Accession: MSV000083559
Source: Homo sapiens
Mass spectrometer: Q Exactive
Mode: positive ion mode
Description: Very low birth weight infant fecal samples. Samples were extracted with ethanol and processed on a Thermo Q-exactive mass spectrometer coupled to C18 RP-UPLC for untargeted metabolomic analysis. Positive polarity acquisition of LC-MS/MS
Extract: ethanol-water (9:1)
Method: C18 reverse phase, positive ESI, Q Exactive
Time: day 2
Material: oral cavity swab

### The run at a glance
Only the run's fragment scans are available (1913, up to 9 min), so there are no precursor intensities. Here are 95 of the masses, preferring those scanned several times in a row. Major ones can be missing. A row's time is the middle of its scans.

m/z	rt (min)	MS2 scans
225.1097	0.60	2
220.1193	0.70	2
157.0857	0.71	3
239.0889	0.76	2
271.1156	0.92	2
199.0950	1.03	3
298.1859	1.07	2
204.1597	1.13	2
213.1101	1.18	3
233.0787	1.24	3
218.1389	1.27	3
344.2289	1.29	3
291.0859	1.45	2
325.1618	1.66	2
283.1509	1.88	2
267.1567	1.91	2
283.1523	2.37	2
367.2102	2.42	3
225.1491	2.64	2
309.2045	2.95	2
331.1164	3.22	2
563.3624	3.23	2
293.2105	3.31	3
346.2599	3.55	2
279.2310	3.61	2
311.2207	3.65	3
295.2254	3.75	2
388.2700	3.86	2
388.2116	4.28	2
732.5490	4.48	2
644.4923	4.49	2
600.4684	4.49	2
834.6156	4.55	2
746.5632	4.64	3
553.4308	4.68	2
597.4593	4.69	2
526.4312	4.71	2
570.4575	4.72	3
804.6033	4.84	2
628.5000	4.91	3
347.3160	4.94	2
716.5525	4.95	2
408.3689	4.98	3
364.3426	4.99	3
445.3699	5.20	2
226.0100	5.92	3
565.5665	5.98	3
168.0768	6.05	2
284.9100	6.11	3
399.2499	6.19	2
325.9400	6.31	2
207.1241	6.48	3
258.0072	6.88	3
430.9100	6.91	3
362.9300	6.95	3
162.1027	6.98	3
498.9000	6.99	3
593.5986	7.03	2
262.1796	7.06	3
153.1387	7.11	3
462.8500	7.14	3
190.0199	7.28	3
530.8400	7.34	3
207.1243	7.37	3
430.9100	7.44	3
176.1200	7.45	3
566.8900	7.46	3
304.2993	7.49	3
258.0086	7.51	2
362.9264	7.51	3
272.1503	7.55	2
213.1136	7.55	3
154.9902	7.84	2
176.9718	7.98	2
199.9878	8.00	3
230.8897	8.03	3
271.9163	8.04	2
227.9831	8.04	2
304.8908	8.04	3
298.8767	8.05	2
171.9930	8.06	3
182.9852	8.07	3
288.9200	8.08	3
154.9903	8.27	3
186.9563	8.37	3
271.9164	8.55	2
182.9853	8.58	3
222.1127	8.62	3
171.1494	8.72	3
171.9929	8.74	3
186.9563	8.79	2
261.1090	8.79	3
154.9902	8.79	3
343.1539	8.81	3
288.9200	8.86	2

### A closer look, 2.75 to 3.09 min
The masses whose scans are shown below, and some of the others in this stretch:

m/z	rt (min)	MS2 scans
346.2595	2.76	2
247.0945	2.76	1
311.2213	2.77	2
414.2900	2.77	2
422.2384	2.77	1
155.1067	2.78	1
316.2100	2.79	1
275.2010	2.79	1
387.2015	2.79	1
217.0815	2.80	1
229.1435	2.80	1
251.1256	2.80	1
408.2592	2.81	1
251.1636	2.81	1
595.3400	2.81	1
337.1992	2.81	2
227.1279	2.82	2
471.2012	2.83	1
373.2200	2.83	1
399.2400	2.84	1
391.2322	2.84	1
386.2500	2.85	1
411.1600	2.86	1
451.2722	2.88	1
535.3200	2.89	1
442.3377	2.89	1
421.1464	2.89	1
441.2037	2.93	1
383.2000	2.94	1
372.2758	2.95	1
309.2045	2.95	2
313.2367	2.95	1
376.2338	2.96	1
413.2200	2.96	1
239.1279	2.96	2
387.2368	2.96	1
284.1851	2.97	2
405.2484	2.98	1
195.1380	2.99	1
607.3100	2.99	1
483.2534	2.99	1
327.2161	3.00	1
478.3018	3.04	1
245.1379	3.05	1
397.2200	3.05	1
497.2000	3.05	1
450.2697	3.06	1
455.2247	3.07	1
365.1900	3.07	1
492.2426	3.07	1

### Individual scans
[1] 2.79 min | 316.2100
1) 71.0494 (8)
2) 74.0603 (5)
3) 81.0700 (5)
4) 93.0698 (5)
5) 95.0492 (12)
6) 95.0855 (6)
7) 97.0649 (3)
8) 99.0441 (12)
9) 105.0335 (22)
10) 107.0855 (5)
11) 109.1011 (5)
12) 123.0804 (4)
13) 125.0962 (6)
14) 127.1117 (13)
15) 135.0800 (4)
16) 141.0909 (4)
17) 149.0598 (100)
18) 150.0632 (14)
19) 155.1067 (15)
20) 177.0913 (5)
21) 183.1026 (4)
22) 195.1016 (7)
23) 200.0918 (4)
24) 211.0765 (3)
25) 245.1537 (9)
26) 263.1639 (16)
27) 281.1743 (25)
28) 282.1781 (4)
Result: Ion C16H30NO5+, likely [M+NH4]+ of C16H26O5; structure open. (p = 0.77).
Fragment ions: 71.0494 = C4H7O+ | 81.0700 = C6H9+ | 93.0698 = C7H9+ | 95.0492 = C6H7O+ | 95.0855 = C7H11+ | 99.0441 = C5H7O2+ | 105.0335 = C7H5O+ | 107.0855 = C8H11+ | 109.1011 = C8H13+ | 125.0962 = C8H13O+ | 127.1117 = C8H15O+ | 149.0598 = C9H9O2+ | 155.1067 = C9H15O2+ | 245.1537 = C16H21O2+ | 263.1639 = C16H23O3+ loss of 2 H2O + NH3 | 281.1743 = C16H25O4+ loss of H2O + NH3

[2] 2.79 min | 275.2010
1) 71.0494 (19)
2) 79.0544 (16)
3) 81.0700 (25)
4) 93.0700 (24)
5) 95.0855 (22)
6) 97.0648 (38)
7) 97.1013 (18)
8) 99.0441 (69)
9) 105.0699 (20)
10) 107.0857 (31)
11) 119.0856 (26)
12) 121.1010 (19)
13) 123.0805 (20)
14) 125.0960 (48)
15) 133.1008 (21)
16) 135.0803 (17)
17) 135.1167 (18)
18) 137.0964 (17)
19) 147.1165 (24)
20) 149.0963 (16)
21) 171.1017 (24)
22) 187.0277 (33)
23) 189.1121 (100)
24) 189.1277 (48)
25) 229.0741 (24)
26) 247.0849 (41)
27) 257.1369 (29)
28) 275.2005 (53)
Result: The ion is C18H27O2+. (p = 1.00).
Candidates for C18H26O2 [M+H]+, with the chance of each: CC(=O)C=CC=C(C)C=CC12OC1(C)CCCC2(C)C 0.09 | CC(=O)C=CC=C(C)C=CC1=C(C)C(O)CCC1(C)C 0.03 | not listed 0.88
Fragment ions: 71.0494 = C4H7O+ | 79.0544 = C6H7+ | 81.0700 = C6H9+ | 93.0700 = C7H9+ | 95.0855 = C7H11+ | 97.0648 = C6H9O+ | 97.1013 = C7H13+ | 99.0441 = C5H7O2+ | 105.0699 = C8H9+ | 107.0857 = C8H11+ | 119.0856 = C9H11+ | 121.1010 = C9H13+ | 123.0805 = C8H11O+ | 125.0960 = C8H13O+ | 133.1008 = C10H13+ | 135.0803 = C9H11O+ | 135.1167 = C10H15+ | 137.0964 = C9H13O+ | 147.1165 = C11H15+ | 149.0963 = C10H13O+ | 189.1277 = C13H17O+ loss of C5H10O | 275.2005 = C18H27O2+ precursor

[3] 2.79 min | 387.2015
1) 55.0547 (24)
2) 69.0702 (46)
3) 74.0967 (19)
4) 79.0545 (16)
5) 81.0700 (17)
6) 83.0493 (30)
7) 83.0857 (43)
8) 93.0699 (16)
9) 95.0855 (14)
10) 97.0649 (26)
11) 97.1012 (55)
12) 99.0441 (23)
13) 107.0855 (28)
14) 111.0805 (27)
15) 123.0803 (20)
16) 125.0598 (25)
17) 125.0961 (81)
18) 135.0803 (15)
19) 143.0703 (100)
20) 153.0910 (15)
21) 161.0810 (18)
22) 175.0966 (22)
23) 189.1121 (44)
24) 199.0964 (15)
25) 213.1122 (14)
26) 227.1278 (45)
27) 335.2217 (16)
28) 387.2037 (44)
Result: Ion C19H31O8+, likely [M+H]+ of C19H30O8; structure open. A better scan would help confirm this. (p = 0.70).
Fragment ions: 55.0547 = C4H7+ | 69.0702 = C5H9+ | 79.0545 = C6H7+ | 81.0700 = C6H9+ | 83.0493 = C5H7O+ | 83.0857 = C6H11+ | 93.0699 = C7H9+ | 95.0855 = C7H11+ | 97.0649 = C6H9O+ | 97.1012 = C7H13+ | 99.0441 = C5H7O2+ | 107.0855 = C8H11+ | 111.0805 = C7H11O+ | 123.0803 = C8H11O+ | 125.0598 = C7H9O2+ | 125.0961 = C8H13O+ | 135.0803 = C9H11O+ | 143.0703 = C7H11O3+ | 153.0910 = C9H13O2+ | 161.0810 = C7H13O4+ | 175.0966 = C8H15O4+ | 189.1121 = C9H17O4+ | 199.0964 = C10H15O4+ | 213.1122 = C11H17O4+ | 227.1278 = C12H19O4+ | 387.2037 = C19H31O8+ precursor

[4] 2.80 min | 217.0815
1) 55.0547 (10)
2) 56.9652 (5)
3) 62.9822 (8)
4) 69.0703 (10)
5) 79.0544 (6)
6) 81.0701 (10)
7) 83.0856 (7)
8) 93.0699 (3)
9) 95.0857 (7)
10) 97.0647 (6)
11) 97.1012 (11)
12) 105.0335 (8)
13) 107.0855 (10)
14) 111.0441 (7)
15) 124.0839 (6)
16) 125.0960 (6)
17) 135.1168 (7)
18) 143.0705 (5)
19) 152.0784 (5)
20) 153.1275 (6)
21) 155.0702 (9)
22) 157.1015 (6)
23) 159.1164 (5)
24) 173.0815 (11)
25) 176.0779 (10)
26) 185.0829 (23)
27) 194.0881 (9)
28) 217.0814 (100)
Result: Tentative composition C8H13N2O5+. The call may need more than this one scan.

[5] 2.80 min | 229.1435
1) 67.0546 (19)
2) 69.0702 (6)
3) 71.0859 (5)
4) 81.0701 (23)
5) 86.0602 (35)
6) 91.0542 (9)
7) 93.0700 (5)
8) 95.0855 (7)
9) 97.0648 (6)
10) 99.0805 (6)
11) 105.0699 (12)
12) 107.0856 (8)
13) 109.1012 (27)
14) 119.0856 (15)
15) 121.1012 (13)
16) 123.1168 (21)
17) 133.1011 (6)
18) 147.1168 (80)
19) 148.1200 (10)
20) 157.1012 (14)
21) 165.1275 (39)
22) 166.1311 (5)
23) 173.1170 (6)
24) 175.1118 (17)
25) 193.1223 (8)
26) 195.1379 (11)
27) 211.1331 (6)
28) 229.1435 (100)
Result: Tentatively the lipid FA 12:2;O2 (C12H20O4, [M+H]+). (p = 0.68).
Fragment ions: 67.0546 = C5H7+ | 69.0702 = C5H9+ | 71.0859 = C5H11+ | 81.0701 = C6H9+ | 91.0542 = C7H7+ | 93.0700 = C7H9+ | 95.0855 = C7H11+ | 97.0648 = C6H9O+ | 99.0805 = C6H11O+ | 105.0699 = C8H9+ | 107.0856 = C8H11+ | 109.1012 = C8H13+ | 119.0856 = C9H11+ | 121.1012 = C9H13+ | 123.1168 = C9H15+ | 133.1011 = C10H13+ | 147.1168 = C11H15+ | 157.1012 = C12H13+ | 165.1275 = C11H17O+ loss of CH2O2 + H2O | 173.1170 = C9H17O3+ loss of C3H4O | 175.1118 = C12H15O+ loss of 3 H2O | 193.1223 = C12H17O2+ loss of 2 H2O | 211.1331 = C12H19O3+ loss of H2O | 229.1435 = C12H21O4+ precursor

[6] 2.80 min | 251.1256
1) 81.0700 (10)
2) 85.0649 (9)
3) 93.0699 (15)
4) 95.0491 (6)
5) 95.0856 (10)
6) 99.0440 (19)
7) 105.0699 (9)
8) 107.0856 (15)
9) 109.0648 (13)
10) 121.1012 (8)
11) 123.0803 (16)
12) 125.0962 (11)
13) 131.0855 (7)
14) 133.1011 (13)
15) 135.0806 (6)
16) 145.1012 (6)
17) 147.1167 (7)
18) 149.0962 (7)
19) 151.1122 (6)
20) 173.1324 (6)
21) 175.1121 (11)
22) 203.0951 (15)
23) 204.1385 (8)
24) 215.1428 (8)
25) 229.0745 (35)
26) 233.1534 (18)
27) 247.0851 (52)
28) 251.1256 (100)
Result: Comes out with scan 5, and together they fit one molecule, C12H20O4, as [M+H]+ there and [M+Na]+ here. So this ion is probably C12H20NaO4+.
Fragment ions: 81.0700 = C6H9+ | 85.0649 = C5H9O+ | 93.0699 = C7H9+ | 95.0491 = C6H7O+ | 95.0856 = C7H11+ | 99.0440 = C5H7O2+ | 105.0699 = C8H9+ | 107.0856 = C8H11+ | 109.0648 = C7H9O+ | 121.1012 = C9H13+ | 123.0803 = C8H11O+ | 125.0962 = C8H13O+ | 131.0855 = C10H11+ | 133.1011 = C10H13+ | 135.0806 = C9H11O+ | 145.1012 = C11H13+ | 147.1167 = C11H15+ | 149.0962 = C10H13O+ | 151.1122 = C10H15O+ | 175.1121 = C12H15O+ | 251.1256 = C12H20NaO4+ precursor

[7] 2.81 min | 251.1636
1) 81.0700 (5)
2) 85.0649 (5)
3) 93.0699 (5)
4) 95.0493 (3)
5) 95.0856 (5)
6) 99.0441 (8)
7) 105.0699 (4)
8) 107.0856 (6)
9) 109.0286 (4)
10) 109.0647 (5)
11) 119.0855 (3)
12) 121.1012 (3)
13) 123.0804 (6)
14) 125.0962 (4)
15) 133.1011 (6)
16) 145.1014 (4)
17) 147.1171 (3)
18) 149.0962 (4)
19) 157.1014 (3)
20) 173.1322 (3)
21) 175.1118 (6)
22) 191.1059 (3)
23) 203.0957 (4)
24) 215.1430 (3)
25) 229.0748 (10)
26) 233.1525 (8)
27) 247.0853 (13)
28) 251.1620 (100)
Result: Neutral losses: H2O to 233.1525, 2 H2O to 215.1430. Fragments with one fitting formula: 173.1322 C13H17+, 147.1171 C11H15+, 145.1014 C11H13+, 133.1011 C10H13+, 121.1012 C9H13+, 119.0855 C9H11+, 107.0856 C8H11+, 105.0699 C8H9+, 95.0856 C7H11+, 93.0699 C7H9+, 81.0700 C6H9+.

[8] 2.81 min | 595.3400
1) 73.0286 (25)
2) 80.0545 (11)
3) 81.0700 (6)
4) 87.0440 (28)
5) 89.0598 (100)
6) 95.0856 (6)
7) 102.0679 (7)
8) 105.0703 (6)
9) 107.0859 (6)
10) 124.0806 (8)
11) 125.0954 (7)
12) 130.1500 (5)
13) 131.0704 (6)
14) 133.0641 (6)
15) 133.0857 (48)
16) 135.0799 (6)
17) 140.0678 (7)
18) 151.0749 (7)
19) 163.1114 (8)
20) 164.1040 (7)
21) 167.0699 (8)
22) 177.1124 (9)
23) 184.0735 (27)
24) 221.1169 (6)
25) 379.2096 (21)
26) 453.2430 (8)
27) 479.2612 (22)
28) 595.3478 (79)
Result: Fragments with one fitting formula: 107.0859 C8H11+, 105.0703 C8H9+, 95.0856 C7H11+, 89.0598 C4H9O2+, 87.0440 C4H7O2+, 81.0700 C6H9+, 73.0286 C3H5O2+.

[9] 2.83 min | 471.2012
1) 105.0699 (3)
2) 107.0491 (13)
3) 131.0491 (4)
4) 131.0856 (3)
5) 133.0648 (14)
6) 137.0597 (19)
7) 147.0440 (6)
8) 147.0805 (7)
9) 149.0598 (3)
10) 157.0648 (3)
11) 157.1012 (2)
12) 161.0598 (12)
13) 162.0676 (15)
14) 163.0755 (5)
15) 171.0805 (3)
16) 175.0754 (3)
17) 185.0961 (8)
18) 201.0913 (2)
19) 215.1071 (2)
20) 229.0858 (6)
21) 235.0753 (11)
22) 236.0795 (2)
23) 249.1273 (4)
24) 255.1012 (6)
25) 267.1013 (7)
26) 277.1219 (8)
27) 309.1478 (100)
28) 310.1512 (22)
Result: Tentative composition C26H31O8+. (p = 0.75).
Fragment ions: 107.0491 = C7H7O+ | 131.0491 = C9H7O+ | 133.0648 = C9H9O+ | 137.0597 = C8H9O2+ | 147.0440 = C9H7O2+ | 147.0805 = C10H11O+ | 161.0598 = C10H9O2+ | 162.0676 = C10H10O2+• | 163.0755 = C10H11O2+ | 185.0961 = C13H13O+ | 229.0858 = C14H13O3+ | 235.0753 = C16H11O2+ | 249.1273 = C18H17O+ | 255.1012 = C16H15O3+ | 267.1013 = C17H15O3+ | 277.1219 = C19H17O2+ | 309.1478 = C20H21O3+

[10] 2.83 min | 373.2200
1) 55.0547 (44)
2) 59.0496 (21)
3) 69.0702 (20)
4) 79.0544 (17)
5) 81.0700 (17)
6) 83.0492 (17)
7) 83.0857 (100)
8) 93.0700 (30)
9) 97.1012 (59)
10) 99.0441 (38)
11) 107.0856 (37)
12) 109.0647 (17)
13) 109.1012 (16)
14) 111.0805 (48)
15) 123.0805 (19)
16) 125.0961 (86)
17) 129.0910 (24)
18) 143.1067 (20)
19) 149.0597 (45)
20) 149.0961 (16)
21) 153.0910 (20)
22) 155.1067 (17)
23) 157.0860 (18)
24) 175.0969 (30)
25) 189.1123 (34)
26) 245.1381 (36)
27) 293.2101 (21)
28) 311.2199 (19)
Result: Ion C19H33O7+, likely [M+H]+ of C19H32O7; structure open. (p = 0.70).
Fragment ions: 55.0547 = C4H7+ | 59.0496 = C3H7O+ | 69.0702 = C5H9+ | 79.0544 = C6H7+ | 81.0700 = C6H9+ | 83.0492 = C5H7O+ | 83.0857 = C6H11+ | 93.0700 = C7H9+ | 97.1012 = C7H13+ | 99.0441 = C5H7O2+ | 107.0856 = C8H11+ | 109.0647 = C7H9O+ | 109.1012 = C8H13+ | 111.0805 = C7H11O+ | 123.0805 = C8H11O+ | 125.0961 = C8H13O+ | 129.0910 = C7H13O2+ | 143.1067 = C8H15O2+ | 149.0597 = C9H9O2+ | 149.0961 = C10H13O+ | 153.0910 = C9H13O2+ | 155.1067 = C9H15O2+ | 157.0860 = C8H13O3+ | 175.0969 = C8H15O4+ | 189.1123 = C9H17O4+ | 245.1381 = C12H21O5+ | 293.2101 = C18H29O3+ loss of CH4O4 | 311.2199 = C18H31O4+ loss of CH2O3

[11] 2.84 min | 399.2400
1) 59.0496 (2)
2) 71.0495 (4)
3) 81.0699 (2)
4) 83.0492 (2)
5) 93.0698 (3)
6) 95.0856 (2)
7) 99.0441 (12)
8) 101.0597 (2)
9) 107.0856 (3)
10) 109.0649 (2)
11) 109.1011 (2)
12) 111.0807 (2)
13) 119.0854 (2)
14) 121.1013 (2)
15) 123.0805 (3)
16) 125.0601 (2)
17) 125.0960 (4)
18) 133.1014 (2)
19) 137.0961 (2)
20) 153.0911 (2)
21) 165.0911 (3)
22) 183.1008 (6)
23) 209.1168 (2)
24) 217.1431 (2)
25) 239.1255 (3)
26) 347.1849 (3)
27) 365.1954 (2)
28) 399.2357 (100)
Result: Tentative composition C21H35O7+. A better scan would help confirm this. (p = 0.70).
Fragment ions: 59.0496 = C3H7O+ | 71.0495 = C4H7O+ | 81.0699 = C6H9+ | 83.0492 = C5H7O+ | 93.0698 = C7H9+ | 95.0856 = C7H11+ | 99.0441 = C5H7O2+ | 101.0597 = C5H9O2+ | 107.0856 = C8H11+ | 109.0649 = C7H9O+ | 109.1011 = C8H13+ | 111.0807 = C7H11O+ | 119.0854 = C9H11+ | 121.1013 = C9H13+ | 123.0805 = C8H11O+ | 125.0601 = C7H9O2+ | 125.0960 = C8H13O+ | 133.1014 = C10H13+ | 137.0961 = C9H13O+ | 153.0911 = C9H13O2+ | 165.0911 = C10H13O2+ | 183.1008 = C10H15O3+ | 209.1168 = C12H17O3+ | 217.1431 = C11H21O4+ | 347.1849 = C20H27O5+ | 365.1954 = C20H29O6+ | 399.2357 = C21H35O7+ precursor

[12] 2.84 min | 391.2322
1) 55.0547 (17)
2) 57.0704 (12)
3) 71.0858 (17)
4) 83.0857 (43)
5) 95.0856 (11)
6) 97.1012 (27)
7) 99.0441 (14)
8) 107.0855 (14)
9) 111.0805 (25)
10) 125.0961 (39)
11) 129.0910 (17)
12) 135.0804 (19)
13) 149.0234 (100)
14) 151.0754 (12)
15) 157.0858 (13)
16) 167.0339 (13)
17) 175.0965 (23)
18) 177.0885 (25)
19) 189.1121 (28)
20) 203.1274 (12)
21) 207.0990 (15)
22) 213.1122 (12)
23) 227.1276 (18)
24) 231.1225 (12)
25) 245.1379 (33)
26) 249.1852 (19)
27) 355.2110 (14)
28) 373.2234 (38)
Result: Tentative composition C19H35O8+.
Fragment ions: 55.0547 = C4H7+ | 57.0704 = C4H9+ | 71.0858 = C5H11+ | 83.0857 = C6H11+ | 95.0856 = C7H11+ | 97.1012 = C7H13+ | 99.0441 = C5H7O2+ | 107.0855 = C8H11+ | 111.0805 = C7H11O+ | 125.0961 = C8H13O+ | 129.0910 = C7H13O2+ | 135.0804 = C9H11O+ | 149.0234 = C8H5O3+ | 151.0754 = C9H11O2+ | 157.0858 = C8H13O3+ | 167.0339 = C8H7O4+ | 175.0965 = C8H15O4+ | 189.1121 = C9H17O4+ | 203.1274 = C10H19O4+ | 213.1122 = C11H17O4+ | 227.1276 = C12H19O4+ | 231.1225 = C11H19O5+ | 245.1379 = C12H21O5+ | 249.1852 = C16H25O2+ | 355.2110 = C19H31O6+ loss of 2 H2O | 373.2234 = C19H33O7+ loss of H2O

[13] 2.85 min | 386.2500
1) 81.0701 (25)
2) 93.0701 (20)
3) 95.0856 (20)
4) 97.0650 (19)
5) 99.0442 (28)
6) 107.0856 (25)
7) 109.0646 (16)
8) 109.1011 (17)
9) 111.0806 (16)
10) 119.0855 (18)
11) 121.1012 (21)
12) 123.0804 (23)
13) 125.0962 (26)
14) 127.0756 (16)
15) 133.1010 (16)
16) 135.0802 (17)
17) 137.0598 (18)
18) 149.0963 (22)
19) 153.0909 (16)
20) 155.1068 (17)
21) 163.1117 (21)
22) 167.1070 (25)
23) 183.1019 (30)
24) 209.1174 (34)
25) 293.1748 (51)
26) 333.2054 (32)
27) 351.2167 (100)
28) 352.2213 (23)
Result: Fragments with one fitting formula: 133.1010 C10H13+, 121.1012 C9H13+, 119.0855 C9H11+, 109.1011 C8H13+, 107.0856 C8H11+, 97.0650 C6H9O+, 95.0856 C7H11+, 93.0701 C7H9+, 81.0701 C6H9+.

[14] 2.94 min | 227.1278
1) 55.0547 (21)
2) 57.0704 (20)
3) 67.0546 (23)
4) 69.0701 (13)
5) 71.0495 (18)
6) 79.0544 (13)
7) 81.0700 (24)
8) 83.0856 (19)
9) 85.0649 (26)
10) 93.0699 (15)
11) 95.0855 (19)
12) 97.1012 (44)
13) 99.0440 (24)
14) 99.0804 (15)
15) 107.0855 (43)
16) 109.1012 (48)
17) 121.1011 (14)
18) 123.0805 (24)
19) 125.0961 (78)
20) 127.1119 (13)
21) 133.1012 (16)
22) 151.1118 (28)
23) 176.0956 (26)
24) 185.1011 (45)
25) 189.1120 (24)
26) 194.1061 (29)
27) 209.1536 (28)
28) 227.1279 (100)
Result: The ion is C12H19O4+. Possibly formed in the source. (p = 0.99).
Fragment ions: 55.0547 = C4H7+ | 57.0704 = C4H9+ | 67.0546 = C5H7+ | 69.0701 = C5H9+ | 71.0495 = C4H7O+ | 79.0544 = C6H7+ | 81.0700 = C6H9+ | 83.0856 = C6H11+ | 85.0649 = C5H9O+ | 93.0699 = C7H9+ | 95.0855 = C7H11+ | 97.1012 = C7H13+ | 99.0440 = C5H7O2+ | 99.0804 = C6H11O+ | 107.0855 = C8H11+ | 109.1012 = C8H13+ | 121.1011 = C9H13+ | 123.0805 = C8H11O+ | 125.0961 = C8H13O+ | 127.1119 = C8H15O+ | 133.1012 = C10H13+ loss of C2H6O4 | 151.1118 = C10H15O+ loss of C2H4O3 | 189.1120 = C9H17O4+ loss of C3H2 | 227.1279 = C12H19O4+ precursor

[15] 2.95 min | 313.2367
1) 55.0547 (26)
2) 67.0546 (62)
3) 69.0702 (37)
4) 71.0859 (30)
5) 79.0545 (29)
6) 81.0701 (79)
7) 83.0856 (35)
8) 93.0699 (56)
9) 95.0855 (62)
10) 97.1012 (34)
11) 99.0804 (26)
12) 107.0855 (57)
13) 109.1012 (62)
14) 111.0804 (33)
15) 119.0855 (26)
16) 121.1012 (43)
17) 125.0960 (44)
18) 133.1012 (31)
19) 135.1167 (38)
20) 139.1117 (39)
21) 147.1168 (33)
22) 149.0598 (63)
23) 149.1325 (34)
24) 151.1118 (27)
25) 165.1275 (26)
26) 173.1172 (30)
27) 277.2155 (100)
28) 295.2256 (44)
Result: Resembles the [M+H]+ spectrum of FA 18:2;O (m/z 297.2424); the precursor differs by +O. That gives C18H32O4 ([M+H]+). The scaffold is a hypothesis.
Fragment ions: 55.0547 = C4H7+ | 67.0546 = C5H7+ | 69.0702 = C5H9+ | 71.0859 = C5H11+ | 79.0545 = C6H7+ | 81.0701 = C6H9+ | 83.0856 = C6H11+ | 93.0699 = C7H9+ | 95.0855 = C7H11+ | 97.1012 = C7H13+ | 99.0804 = C6H11O+ | 107.0855 = C8H11+ | 109.1012 = C8H13+ | 111.0804 = C7H11O+ | 119.0855 = C9H11+ | 121.1012 = C9H13+ | 125.0960 = C8H13O+ | 133.1012 = C10H13+ | 135.1167 = C10H15+ | 139.1117 = C9H15O+ | 147.1168 = C11H15+ | 149.1325 = C11H17+ | 151.1118 = C10H15O+ | 165.1275 = C11H17O+ | 277.2155 = C18H29O2+ loss of 2 H2O | 295.2256 = C18H31O3+ loss of H2O

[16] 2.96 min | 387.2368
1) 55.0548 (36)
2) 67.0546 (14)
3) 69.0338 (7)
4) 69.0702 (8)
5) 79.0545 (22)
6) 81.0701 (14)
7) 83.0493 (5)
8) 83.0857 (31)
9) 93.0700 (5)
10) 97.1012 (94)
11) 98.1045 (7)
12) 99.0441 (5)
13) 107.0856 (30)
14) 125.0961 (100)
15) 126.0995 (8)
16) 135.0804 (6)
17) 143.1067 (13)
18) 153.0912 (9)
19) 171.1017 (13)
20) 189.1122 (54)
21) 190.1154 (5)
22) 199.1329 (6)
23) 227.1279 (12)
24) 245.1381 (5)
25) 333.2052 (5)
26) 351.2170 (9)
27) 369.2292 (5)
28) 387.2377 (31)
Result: The ion is C20H35O7+. (p = 1.00).
Fragment ions: 55.0548 = C4H7+ | 67.0546 = C5H7+ | 69.0338 = C4H5O+ | 69.0702 = C5H9+ | 79.0545 = C6H7+ | 81.0701 = C6H9+ | 83.0493 = C5H7O+ | 83.0857 = C6H11+ | 93.0700 = C7H9+ | 97.1012 = C7H13+ | 99.0441 = C5H7O2+ | 107.0856 = C8H11+ | 125.0961 = C8H13O+ | 135.0804 = C9H11O+ | 143.1067 = C8H15O2+ | 153.0912 = C9H13O2+ | 171.1017 = C9H15O3+ | 189.1122 = C9H17O4+ | 199.1329 = C11H19O3+ | 227.1279 = C12H19O4+ | 245.1381 = C12H21O5+ | 333.2052 = C20H29O4+ loss of 3 H2O | 351.2170 = C20H31O5+ loss of 2 H2O | 369.2292 = C20H33O6+ loss of H2O | 387.2377 = C20H35O7+ precursor

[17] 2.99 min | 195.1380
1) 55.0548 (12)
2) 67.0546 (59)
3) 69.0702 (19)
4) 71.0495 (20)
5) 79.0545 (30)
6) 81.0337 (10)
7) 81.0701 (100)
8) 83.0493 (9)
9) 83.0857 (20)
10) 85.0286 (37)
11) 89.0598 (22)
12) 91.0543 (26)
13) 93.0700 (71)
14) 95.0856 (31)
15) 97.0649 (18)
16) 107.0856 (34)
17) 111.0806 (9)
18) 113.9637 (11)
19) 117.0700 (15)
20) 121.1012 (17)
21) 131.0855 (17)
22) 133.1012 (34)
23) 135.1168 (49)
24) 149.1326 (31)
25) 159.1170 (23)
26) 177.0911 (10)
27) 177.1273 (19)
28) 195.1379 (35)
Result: The ion is C12H19O2+. (p = 1.00).
Fragment ions: 55.0548 = C4H7+ | 67.0546 = C5H7+ | 69.0702 = C5H9+ | 71.0495 = C4H7O+ | 79.0545 = C6H7+ | 81.0337 = C5H5O+ | 81.0701 = C6H9+ | 83.0493 = C5H7O+ | 83.0857 = C6H11+ | 85.0286 = C4H5O2+ | 91.0543 = C7H7+ | 93.0700 = C7H9+ | 95.0856 = C7H11+ | 97.0649 = C6H9O+ loss of C6H10O | 107.0856 = C8H11+ loss of C4H8O2 | 111.0806 = C7H11O+ loss of C5H8O | 117.0700 = C9H9+ | 121.1012 = C9H13+ loss of C3H6O2 | 131.0855 = C10H11+ | 133.1012 = C10H13+ loss of C2H6O2 | 135.1168 = C10H15+ loss of C2H4O2 | 149.1326 = C11H17+ loss of CH2O2 | 159.1170 = C12H15+ loss of 2 H2O | 177.1273 = C12H17O+ loss of H2O | 195.1379 = C12H19O2+ precursor

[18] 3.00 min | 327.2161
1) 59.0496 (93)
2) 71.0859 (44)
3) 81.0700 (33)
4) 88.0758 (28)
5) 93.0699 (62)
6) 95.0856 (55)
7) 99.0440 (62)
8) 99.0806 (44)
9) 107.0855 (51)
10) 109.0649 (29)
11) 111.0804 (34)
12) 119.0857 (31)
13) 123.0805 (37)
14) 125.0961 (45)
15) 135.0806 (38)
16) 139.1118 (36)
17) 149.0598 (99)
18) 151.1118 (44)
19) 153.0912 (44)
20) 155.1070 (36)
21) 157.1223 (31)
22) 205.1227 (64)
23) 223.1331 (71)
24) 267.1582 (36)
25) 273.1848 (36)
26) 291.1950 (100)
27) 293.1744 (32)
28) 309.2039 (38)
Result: The ion is C18H31O5+. (p = 0.98).
Fragment ions: 59.0496 = C3H7O+ | 71.0859 = C5H11+ | 81.0700 = C6H9+ | 93.0699 = C7H9+ | 95.0856 = C7H11+ | 99.0440 = C5H7O2+ | 99.0806 = C6H11O+ | 107.0855 = C8H11+ | 109.0649 = C7H9O+ | 111.0804 = C7H11O+ | 119.0857 = C9H11+ | 123.0805 = C8H11O+ | 125.0961 = C8H13O+ | 135.0806 = C9H11O+ | 139.1118 = C9H15O+ | 149.0598 = C9H9O2+ | 151.1118 = C10H15O+ | 153.0912 = C9H13O2+ | 155.1070 = C9H15O2+ | 157.1223 = C9H17O2+ | 223.1331 = C13H19O3+ | 267.1582 = C15H23O4+ loss of C3H8O | 273.1848 = C18H25O2+ loss of 3 H2O | 291.1950 = C18H27O3+ loss of 2 H2O | 293.1744 = C17H25O4+

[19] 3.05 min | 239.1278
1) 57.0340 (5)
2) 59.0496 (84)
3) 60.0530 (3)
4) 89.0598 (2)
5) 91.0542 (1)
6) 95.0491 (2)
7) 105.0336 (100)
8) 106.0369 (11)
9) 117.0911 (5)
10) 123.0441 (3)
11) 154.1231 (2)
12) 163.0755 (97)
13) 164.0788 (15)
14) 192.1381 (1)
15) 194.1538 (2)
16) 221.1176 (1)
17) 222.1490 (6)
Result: Ion C13H19O4+, likely [M+H]+ of C13H18O4; structure open. (p = 0.97). Class: Benzene and substituted derivatives.
Candidates for C13H18O4 [M+H]+, with the chance of each: 1-(2-hydroxypropoxy)propan-2-yl benzoate, CC(O)COCC(C)OC(=O)c1ccccc1 0.10 | not listed 0.90
Fragment ions: 57.0340 = C3H5O+ | 59.0496 = C3H7O+ | 105.0336 = C7H5O+ | 117.0911 = C6H13O2+ | 163.0755 = C10H11O2+ loss of C3H8O2

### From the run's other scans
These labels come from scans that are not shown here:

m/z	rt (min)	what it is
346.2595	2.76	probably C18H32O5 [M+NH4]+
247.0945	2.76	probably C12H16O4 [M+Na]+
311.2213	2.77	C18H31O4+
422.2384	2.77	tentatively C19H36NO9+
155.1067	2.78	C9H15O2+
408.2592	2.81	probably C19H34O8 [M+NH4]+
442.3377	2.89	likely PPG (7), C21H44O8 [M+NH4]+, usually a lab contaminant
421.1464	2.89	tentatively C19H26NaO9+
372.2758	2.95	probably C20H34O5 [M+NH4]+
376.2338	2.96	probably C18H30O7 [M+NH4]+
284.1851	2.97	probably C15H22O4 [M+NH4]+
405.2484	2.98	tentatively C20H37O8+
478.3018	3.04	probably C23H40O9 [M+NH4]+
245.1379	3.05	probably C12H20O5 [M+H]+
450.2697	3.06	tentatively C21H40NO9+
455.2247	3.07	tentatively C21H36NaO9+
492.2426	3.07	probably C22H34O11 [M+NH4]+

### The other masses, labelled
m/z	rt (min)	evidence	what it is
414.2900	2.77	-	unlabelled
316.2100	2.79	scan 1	probably C16H26O5 [M+NH4]+
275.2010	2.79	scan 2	C18H27O2+
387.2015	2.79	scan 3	probably C19H30O8 [M+H]+
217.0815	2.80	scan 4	tentatively C8H13N2O5+
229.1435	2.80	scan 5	tentatively FA 12:2;O2, C12H20O4 [M+H]+
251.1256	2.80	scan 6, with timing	probably [M+Na]+ of the molecule that gives 229.1435 (tentatively FA 12:2;O2)
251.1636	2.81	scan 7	unlabelled
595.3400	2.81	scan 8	unlabelled
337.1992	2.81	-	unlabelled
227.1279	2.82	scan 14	C12H19O4+
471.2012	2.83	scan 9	tentatively C26H31O8+
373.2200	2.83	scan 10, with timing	probably [M+H-H2O]+ of the molecule that gives 408.2592 (C19H34O8)
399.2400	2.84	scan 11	tentatively C21H35O7+
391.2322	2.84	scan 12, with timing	probably [M+H]+ of the molecule that gives 408.2592 (C19H34O8)
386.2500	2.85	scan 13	unlabelled
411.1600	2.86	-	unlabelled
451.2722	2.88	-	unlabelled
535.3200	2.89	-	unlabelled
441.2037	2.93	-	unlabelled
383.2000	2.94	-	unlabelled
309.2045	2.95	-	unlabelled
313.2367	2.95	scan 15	probably C18H32O4 [M+H]+
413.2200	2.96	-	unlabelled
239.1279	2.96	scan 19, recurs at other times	probably C13H18O4 [M+H]+ (perhaps background, or a peak's tail)
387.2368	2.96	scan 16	C20H35O7+
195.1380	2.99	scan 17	C12H19O2+
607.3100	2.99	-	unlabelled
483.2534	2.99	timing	probably [M+Na]+ of the molecule that gives 478.3018 (C23H40O9)
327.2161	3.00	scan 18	C18H31O5+
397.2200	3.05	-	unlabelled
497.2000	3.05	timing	probably [M+Na]+ of the molecule that gives 492.2426 (C22H34O11)
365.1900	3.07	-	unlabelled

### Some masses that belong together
- At 2.80 min, 2 masses probably come from one molecule, tentatively FA 12:2;O2 (C12H20O4): 229.1435 [M+H]+ and 251.1256 [M+Na]+.
- At 2.81 min, 3 masses probably come from one molecule, C19H34O8: 408.2592 [M+NH4]+, 391.2322 [M+H]+ and 373.2200 [M+H-H2O]+.
- At 3.04 min, 2 masses probably come from one molecule, C23H40O9: 478.3018 [M+NH4]+ and 483.2534 [M+Na]+.
- At 3.07 min, 2 masses probably come from one molecule, C22H34O11: 492.2426 [M+NH4]+ and 497.2000 [M+Na]+.